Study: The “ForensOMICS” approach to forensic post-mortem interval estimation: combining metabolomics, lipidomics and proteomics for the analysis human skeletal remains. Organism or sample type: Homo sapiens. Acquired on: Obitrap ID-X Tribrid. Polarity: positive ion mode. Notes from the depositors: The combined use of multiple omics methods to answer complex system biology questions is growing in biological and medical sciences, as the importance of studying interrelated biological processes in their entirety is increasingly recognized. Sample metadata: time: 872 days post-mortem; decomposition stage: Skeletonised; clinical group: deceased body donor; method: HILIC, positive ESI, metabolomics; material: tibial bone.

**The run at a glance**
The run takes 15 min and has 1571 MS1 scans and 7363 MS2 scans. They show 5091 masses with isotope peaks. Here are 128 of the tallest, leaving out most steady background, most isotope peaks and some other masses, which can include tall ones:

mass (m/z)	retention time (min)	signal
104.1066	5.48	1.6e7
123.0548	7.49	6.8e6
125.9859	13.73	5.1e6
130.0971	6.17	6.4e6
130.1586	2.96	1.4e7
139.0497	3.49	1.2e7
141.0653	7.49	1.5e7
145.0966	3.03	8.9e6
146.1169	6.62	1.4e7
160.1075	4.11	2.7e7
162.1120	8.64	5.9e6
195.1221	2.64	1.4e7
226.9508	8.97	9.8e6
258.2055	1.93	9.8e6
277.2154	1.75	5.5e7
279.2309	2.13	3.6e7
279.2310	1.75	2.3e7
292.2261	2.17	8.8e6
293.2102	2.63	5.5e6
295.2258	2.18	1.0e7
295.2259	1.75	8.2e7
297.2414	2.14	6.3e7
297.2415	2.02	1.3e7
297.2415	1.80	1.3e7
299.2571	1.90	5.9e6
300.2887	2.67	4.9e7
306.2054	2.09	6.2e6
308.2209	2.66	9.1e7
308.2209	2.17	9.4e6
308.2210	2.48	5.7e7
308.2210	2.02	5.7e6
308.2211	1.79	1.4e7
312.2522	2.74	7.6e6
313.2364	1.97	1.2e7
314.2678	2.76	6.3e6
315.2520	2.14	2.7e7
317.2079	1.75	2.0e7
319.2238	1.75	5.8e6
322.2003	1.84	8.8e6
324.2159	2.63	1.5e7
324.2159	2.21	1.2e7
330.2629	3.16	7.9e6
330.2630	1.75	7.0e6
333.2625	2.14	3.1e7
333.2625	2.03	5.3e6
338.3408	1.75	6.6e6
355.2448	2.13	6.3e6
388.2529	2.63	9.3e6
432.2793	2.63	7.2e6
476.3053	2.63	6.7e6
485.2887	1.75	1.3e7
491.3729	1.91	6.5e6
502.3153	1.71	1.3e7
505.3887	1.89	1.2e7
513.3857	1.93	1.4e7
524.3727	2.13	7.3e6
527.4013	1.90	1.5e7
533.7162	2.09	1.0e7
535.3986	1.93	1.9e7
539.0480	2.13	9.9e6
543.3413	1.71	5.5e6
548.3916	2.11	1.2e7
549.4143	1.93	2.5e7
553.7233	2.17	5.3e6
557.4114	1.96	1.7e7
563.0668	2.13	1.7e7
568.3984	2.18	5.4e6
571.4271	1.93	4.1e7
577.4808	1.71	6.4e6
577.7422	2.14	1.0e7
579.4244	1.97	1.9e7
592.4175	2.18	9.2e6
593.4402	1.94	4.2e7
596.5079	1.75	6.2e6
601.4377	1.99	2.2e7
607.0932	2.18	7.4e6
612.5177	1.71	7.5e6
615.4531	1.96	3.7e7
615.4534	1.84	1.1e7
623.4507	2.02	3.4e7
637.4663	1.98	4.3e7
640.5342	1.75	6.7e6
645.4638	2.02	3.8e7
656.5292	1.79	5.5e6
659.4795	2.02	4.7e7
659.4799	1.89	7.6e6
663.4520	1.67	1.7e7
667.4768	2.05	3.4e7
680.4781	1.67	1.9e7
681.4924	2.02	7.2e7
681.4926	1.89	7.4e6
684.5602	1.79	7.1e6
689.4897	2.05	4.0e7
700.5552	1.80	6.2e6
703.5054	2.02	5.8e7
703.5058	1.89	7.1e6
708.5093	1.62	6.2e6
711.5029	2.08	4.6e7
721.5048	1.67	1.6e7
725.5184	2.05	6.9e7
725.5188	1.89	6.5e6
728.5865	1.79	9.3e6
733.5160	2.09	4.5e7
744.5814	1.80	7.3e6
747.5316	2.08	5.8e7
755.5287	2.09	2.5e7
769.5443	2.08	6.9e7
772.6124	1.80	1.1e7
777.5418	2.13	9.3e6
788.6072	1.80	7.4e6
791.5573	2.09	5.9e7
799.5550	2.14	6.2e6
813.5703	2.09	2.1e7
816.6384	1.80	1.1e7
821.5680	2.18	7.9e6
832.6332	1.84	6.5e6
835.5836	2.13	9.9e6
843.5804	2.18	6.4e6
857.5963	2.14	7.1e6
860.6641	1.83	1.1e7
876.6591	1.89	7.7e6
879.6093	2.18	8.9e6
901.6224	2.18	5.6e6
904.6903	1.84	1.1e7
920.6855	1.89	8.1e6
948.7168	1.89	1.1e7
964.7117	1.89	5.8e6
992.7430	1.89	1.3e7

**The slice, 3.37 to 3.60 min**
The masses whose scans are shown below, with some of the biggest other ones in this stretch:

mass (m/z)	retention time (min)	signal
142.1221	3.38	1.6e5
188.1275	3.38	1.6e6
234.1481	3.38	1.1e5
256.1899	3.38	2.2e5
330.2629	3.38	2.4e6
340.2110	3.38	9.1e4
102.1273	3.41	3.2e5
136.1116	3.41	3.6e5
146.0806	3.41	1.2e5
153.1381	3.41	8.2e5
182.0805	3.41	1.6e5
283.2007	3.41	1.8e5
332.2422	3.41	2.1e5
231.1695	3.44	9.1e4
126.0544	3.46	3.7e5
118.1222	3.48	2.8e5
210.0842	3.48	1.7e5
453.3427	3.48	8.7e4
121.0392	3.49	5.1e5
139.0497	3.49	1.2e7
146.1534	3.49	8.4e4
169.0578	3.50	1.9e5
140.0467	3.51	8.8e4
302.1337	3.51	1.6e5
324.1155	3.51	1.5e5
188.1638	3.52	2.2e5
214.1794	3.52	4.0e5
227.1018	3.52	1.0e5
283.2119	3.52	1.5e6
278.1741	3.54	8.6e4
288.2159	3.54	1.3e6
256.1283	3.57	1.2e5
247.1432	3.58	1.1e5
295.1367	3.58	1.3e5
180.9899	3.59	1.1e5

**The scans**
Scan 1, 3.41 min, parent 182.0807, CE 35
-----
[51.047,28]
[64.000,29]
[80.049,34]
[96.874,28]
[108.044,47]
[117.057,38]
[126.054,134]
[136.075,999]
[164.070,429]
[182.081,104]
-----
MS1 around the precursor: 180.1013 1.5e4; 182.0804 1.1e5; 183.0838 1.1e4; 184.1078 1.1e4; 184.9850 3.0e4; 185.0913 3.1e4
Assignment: Ion C9H12NO3+, likely [M+H]+ of C9H11NO3; structure open. Estimated probability 0.97.
Fragment ions:
  182.081 C9H12NO3+ (precursor)
  164.070 C9H10NO2+ loss of H2O
  136.075 C8H10NO+ loss of CH2O2
  126.054 C6H8NO2+ loss of C3H4O
  108.044 C6H6NO+ loss of C3H6O2

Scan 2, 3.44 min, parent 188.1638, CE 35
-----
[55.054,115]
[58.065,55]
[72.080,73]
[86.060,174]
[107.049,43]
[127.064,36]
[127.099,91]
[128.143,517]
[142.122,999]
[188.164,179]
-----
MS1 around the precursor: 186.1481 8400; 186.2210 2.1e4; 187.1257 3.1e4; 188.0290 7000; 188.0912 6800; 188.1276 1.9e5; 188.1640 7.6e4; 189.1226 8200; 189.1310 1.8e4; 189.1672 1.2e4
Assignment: Ion C10H22NO2+, likely [M+H]+ of C10H21NO2; structure open. Estimated probability 0.98.
Fragment ions:
  188.164 C10H22NO2+ (precursor)
  142.122 C8H16NO+ loss of C2H6O
  128.143 C8H18N+ loss of C2H4O2
  86.060 C4H8NO+
  72.080 C4H10N+
  58.065 C3H8N+
  55.054 C4H7+

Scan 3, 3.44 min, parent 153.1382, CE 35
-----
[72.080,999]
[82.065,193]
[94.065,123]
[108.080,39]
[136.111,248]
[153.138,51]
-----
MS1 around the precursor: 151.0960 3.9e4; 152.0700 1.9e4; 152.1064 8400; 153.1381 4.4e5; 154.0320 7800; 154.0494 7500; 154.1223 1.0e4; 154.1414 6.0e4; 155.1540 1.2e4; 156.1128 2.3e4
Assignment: The ion is C9H17N2+. Estimated probability 1.00.
Fragment ions:
  153.138 C9H17N2+ (precursor)
  136.111 C9H14N+ loss of NH3
  94.065 C6H8N+ loss of C3H9N
  82.065 C5H8N+ loss of C4H9N
  72.080 C4H10N+ loss of C5H7N

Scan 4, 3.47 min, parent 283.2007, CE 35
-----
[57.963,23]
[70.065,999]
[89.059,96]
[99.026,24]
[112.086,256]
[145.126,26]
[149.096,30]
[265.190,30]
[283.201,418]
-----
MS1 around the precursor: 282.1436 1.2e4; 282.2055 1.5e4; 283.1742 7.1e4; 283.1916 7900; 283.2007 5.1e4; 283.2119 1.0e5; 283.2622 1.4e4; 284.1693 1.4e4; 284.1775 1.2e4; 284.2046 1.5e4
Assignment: Tentative composition C15H27N2O3+. Estimated probability 0.51. The spectrum may be mixed.
Fragment ions:
  283.201 C15H27N2O3+ (precursor)
  70.065 C4H8N+

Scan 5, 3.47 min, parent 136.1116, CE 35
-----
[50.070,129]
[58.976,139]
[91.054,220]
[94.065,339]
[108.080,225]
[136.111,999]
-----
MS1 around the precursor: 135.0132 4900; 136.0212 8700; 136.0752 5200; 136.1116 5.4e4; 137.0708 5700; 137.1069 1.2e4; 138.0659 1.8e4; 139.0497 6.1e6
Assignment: Comes out with scan 3, which has this ion among its fragments, so it may be a piece broken off in the ion source. From this scan alone: The ion is C9H14N+. Estimated probability 1.00.
Fragment ions:
  136.111 C9H14N+ (precursor)
  108.080 C7H10N+ loss of C2H4
  94.065 C6H8N+ loss of C3H6
  91.054 C7H7+ loss of C2H7N

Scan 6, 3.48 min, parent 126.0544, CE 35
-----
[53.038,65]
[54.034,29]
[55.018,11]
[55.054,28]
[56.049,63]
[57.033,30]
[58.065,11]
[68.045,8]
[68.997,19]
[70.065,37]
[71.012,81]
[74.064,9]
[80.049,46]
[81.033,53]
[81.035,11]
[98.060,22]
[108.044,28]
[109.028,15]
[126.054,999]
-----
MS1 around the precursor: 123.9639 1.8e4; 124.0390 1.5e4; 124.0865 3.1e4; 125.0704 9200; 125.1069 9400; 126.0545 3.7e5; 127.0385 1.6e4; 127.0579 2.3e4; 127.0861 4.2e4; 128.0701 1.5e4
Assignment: The ion is C6H8NO2+. Estimated probability 1.00.
Fragment ions:
  126.054 C6H8NO2+ (precursor)
  109.028 C6H5O2+ loss of NH3
  108.044 C6H6NO+ loss of H2O
  98.060 C5H8NO+ loss of CO
  81.033 C5H5O+ loss of CH3NO
  80.049 C5H6N+ loss of CH2O2
  71.012 C3H3O2+ loss of C3H5N
  70.065 C4H8N+ loss of C2O2
  68.997 C3HO2+ loss of C3H7N
  57.033 C3H5O+ loss of C3H3NO
  56.049 C3H6N+ loss of C3H2O2
  55.054 C4H7+ loss of C2HNO2
  55.018 C3H3O+ loss of C3H5NO
  54.034 C3H4N+ loss of C3H4O2
  53.038 C4H5+ loss of C2H3NO2

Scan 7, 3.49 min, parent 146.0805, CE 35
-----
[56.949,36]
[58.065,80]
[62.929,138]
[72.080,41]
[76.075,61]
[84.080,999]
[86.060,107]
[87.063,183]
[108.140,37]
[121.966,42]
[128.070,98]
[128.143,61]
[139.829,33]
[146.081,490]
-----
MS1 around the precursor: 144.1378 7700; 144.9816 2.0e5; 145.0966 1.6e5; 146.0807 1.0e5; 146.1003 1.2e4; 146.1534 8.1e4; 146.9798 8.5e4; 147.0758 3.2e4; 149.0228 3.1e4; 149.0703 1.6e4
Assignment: Ion C6H12NO3+, likely [M+H]+ of C6H11NO3; structure open. Estimated probability 0.85.
Fragment ions:
  146.081 C6H12NO3+ (precursor)
  128.070 C6H10NO2+ loss of H2O
  86.060 C4H8NO+ loss of C2H4O2
  84.080 C5H10N+ loss of CH2O3
  76.075 C3H10NO+ loss of C3H2O2
  72.080 C4H10N+ loss of C2H2O3
  58.065 C3H8N+ loss of C3H4O3

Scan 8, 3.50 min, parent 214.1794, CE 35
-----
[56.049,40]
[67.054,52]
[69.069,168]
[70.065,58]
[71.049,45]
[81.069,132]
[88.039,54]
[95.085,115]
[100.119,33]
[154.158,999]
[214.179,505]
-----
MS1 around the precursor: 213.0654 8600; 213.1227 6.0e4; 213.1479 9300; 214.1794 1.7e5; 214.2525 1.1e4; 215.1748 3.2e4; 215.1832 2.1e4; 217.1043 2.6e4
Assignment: The ion is C12H24NO2+. Estimated probability 1.00.
Fragment ions:
  214.179 C12H24NO2+ (precursor)
  154.158 C10H20N+ loss of C2H4O2
  95.085 C7H11+
  88.039 C3H6NO2+
  81.069 C6H9+
  71.049 C4H7O+
  70.065 C4H8N+
  69.069 C5H9+
  67.054 C5H7+
  56.049 C3H6N+

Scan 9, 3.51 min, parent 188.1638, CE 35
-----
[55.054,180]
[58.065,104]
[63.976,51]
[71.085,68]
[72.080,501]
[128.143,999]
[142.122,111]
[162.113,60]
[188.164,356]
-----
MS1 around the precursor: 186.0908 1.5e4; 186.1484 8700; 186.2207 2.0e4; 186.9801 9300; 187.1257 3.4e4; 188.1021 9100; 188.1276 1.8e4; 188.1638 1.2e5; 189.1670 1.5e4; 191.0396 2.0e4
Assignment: Ion C10H22NO2+, likely [M+H]+ of C10H21NO2; structure open. Estimated probability 0.98.
Fragment ions:
  188.164 C10H22NO2+ (precursor)
  142.122 C8H16NO+ loss of C2H6O
  128.143 C8H18N+ loss of C2H4O2
  72.080 C4H10N+
  71.085 C5H11+
  58.065 C3H8N+
  55.054 C4H7+

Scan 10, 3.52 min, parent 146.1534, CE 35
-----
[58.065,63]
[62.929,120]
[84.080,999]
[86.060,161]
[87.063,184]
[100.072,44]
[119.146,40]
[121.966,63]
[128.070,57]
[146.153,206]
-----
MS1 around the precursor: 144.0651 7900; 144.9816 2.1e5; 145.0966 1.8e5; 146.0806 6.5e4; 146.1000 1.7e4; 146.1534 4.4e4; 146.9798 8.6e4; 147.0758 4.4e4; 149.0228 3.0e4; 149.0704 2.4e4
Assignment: [M+H]+ of C8H19NO; a weak lead is 2-(Diisopropylamino)ethanol, CC(C)N(CCO)C(C)C or something close to it. Estimated probability 0.56. Class: Organonitrogen compounds. A better scan would help confirm this. The spectrum may be mixed.
Chance of each structure for C8H19NO [M+H]+:
  2-(Diisopropylamino)ethanol, CC(C)N(CCO)C(C)C 0.41
  not listed 0.59
Fragment ions:
  146.153 C8H20NO+ (precursor)
  84.080 C5H10N+
  58.065 C3H8N+ loss of C5H12O

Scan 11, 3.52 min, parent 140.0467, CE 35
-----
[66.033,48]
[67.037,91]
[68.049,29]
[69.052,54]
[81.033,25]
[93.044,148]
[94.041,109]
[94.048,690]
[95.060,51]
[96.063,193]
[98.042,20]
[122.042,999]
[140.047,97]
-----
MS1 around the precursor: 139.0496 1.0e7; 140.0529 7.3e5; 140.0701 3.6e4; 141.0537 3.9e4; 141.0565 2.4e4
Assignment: No formula scored well. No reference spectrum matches. The spectrum may be mixed.

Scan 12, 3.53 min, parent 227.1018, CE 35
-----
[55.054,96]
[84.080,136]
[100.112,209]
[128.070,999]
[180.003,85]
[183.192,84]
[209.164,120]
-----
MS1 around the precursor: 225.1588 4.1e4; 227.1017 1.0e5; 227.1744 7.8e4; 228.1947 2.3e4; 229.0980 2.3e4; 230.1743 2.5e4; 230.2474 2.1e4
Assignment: The ion is C10H15N2O4+. Estimated probability 0.99.
Fragment ions:
  128.070 C6H10NO2+ loss of C4H5NO2
  84.080 C5H10N+
  55.054 C4H7+

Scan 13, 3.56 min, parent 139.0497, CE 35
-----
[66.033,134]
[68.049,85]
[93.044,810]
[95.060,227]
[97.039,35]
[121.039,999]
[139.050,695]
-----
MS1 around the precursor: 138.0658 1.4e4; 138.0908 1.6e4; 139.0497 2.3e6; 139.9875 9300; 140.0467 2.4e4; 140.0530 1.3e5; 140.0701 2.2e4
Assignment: Neutral formula C6H6N2O2 ([M+H]+); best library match Urocanic acid, SMILES O=C(O)C=Cc1cnc[nH]1. Compound class: Organoheterocyclic compounds > Azoles.
Fragment ions:
  139.050 C6H7N2O2+ (precursor)
  121.039 C6H5N2O+ loss of H2O
  97.039 C4H5N2O+ loss of C2H2O
  95.060 C5H7N2+ loss of CO2
  93.044 C5H5N2+ loss of CH2O2
  68.049 C4H6N+ loss of C2HNO2
  66.033 C4H4N+ loss of C2H3NO2

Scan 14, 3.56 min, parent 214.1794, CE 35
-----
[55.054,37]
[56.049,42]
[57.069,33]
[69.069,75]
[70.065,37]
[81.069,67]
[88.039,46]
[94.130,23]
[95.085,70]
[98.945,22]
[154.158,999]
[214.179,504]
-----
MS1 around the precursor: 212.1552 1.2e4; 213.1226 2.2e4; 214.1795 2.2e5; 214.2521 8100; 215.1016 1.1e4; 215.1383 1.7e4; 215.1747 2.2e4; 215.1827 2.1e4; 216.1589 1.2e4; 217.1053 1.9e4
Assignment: Ion C12H24NO2+, likely [M+H]+ of C12H23NO2; structure open. Estimated probability 0.72.
Chance of each structure for C12H23NO2 [M+H]+:
  3-aminododec-6-enoic acid, CCCCCC=CCCC(N)CC(=O)O 0.32
  not listed 0.68
Fragment ions:
  214.179 C12H24NO2+ (precursor)
  154.158 C10H20N+ loss of C2H4O2
  95.085 C7H11+
  88.039 C3H6NO2+
  81.069 C6H9+
  69.069 C5H9+
  56.049 C3H6N+

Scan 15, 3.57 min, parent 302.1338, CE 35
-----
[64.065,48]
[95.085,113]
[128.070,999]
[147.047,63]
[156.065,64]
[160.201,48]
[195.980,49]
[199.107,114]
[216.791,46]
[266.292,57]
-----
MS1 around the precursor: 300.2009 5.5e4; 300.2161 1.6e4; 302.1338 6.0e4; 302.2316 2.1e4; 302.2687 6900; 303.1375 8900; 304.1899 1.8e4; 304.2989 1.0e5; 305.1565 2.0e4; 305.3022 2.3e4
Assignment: Ion C12H20N3O6+, likely [M+H]+ of C12H19N3O6; structure open. Estimated probability 0.96.
Chance of each structure for C12H19N3O6 [M+H]+:
  COC(=O)N1CCCC1C(=O)NC(C)C(=O)NCC(=O)O (in silico) 0.21
  not listed 0.79
Fragment ions:
  199.107 C9H15N2O3+
  156.065 C7H10NO3+
  128.070 C6H10NO2+
  95.085 C7H11+

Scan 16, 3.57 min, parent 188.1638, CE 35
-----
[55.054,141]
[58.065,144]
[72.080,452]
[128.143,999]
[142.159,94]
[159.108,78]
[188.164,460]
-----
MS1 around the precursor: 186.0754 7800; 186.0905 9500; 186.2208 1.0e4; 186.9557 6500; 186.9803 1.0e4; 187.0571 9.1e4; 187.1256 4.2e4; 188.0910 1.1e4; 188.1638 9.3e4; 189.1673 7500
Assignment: Ion C10H22NO2+, likely [M+H]+ of C10H21NO2; structure open. Estimated probability 0.99.
Fragment ions:
  188.164 C10H22NO2+ (precursor)
  142.159 C9H20N+ loss of CH2O2
  128.143 C8H18N+ loss of C2H4O2
  72.080 C4H10N+
  58.065 C3H8N+
  55.054 C4H7+

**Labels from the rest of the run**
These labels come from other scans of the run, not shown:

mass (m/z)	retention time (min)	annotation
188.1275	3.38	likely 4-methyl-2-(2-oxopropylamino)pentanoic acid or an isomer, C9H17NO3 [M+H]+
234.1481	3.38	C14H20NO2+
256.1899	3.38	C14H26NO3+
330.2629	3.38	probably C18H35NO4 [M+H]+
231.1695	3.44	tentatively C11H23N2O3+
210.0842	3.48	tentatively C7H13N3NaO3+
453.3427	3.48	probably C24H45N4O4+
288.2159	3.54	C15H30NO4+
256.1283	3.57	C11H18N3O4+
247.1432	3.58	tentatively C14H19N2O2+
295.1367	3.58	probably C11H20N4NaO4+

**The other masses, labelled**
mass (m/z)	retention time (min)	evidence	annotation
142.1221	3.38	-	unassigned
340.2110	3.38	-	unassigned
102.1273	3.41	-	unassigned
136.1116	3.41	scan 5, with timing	C9H14N+, probably an in-source fragment of the molecule that gives 153.1381 (C9H17N2+)
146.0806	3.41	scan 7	probably C6H11NO3 [M+H]+
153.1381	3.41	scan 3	C9H17N2+
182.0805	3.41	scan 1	probably C9H11NO3 [M+H]+
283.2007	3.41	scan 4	tentatively C15H27N2O3+ (the spectrum may be mixed)
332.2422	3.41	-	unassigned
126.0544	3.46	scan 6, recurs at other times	C6H8NO2+ (perhaps background, or a peak's tail)
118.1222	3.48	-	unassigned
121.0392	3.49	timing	probably [M+H-H2O]+ of the molecule that gives 139.0497 (putatively Urocanic acid)
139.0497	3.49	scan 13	putatively Urocanic acid, C6H6N2O2 [M+H]+
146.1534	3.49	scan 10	tentatively 2-(Diisopropylamino)ethanol or an isomer, C8H19NO [M+H]+ (the spectrum may be mixed)
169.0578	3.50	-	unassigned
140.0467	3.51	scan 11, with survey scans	probably an isotope peak of 139.0497
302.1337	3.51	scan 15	probably C12H19N3O6 [M+H]+
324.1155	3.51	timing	probably [M+Na]+ of the molecule that gives 302.1337 (C12H19N3O6)
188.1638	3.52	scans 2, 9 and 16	probably C10H21NO2 [M+H]+
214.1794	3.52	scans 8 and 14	probably C12H23NO2 [M+H]+
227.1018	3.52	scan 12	C10H15N2O4+
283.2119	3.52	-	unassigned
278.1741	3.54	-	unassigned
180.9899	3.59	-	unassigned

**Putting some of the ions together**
- At 3.49 min, 2 masses probably come from one molecule, putatively Urocanic acid (C6H6N2O2): 139.0497 [M+H]+ and 121.0392 [M+H-H2O]+.
- At 3.51 min, 2 masses probably come from one molecule, C12H19N3O6: 302.1337 [M+H]+ and 324.1155 [M+Na]+.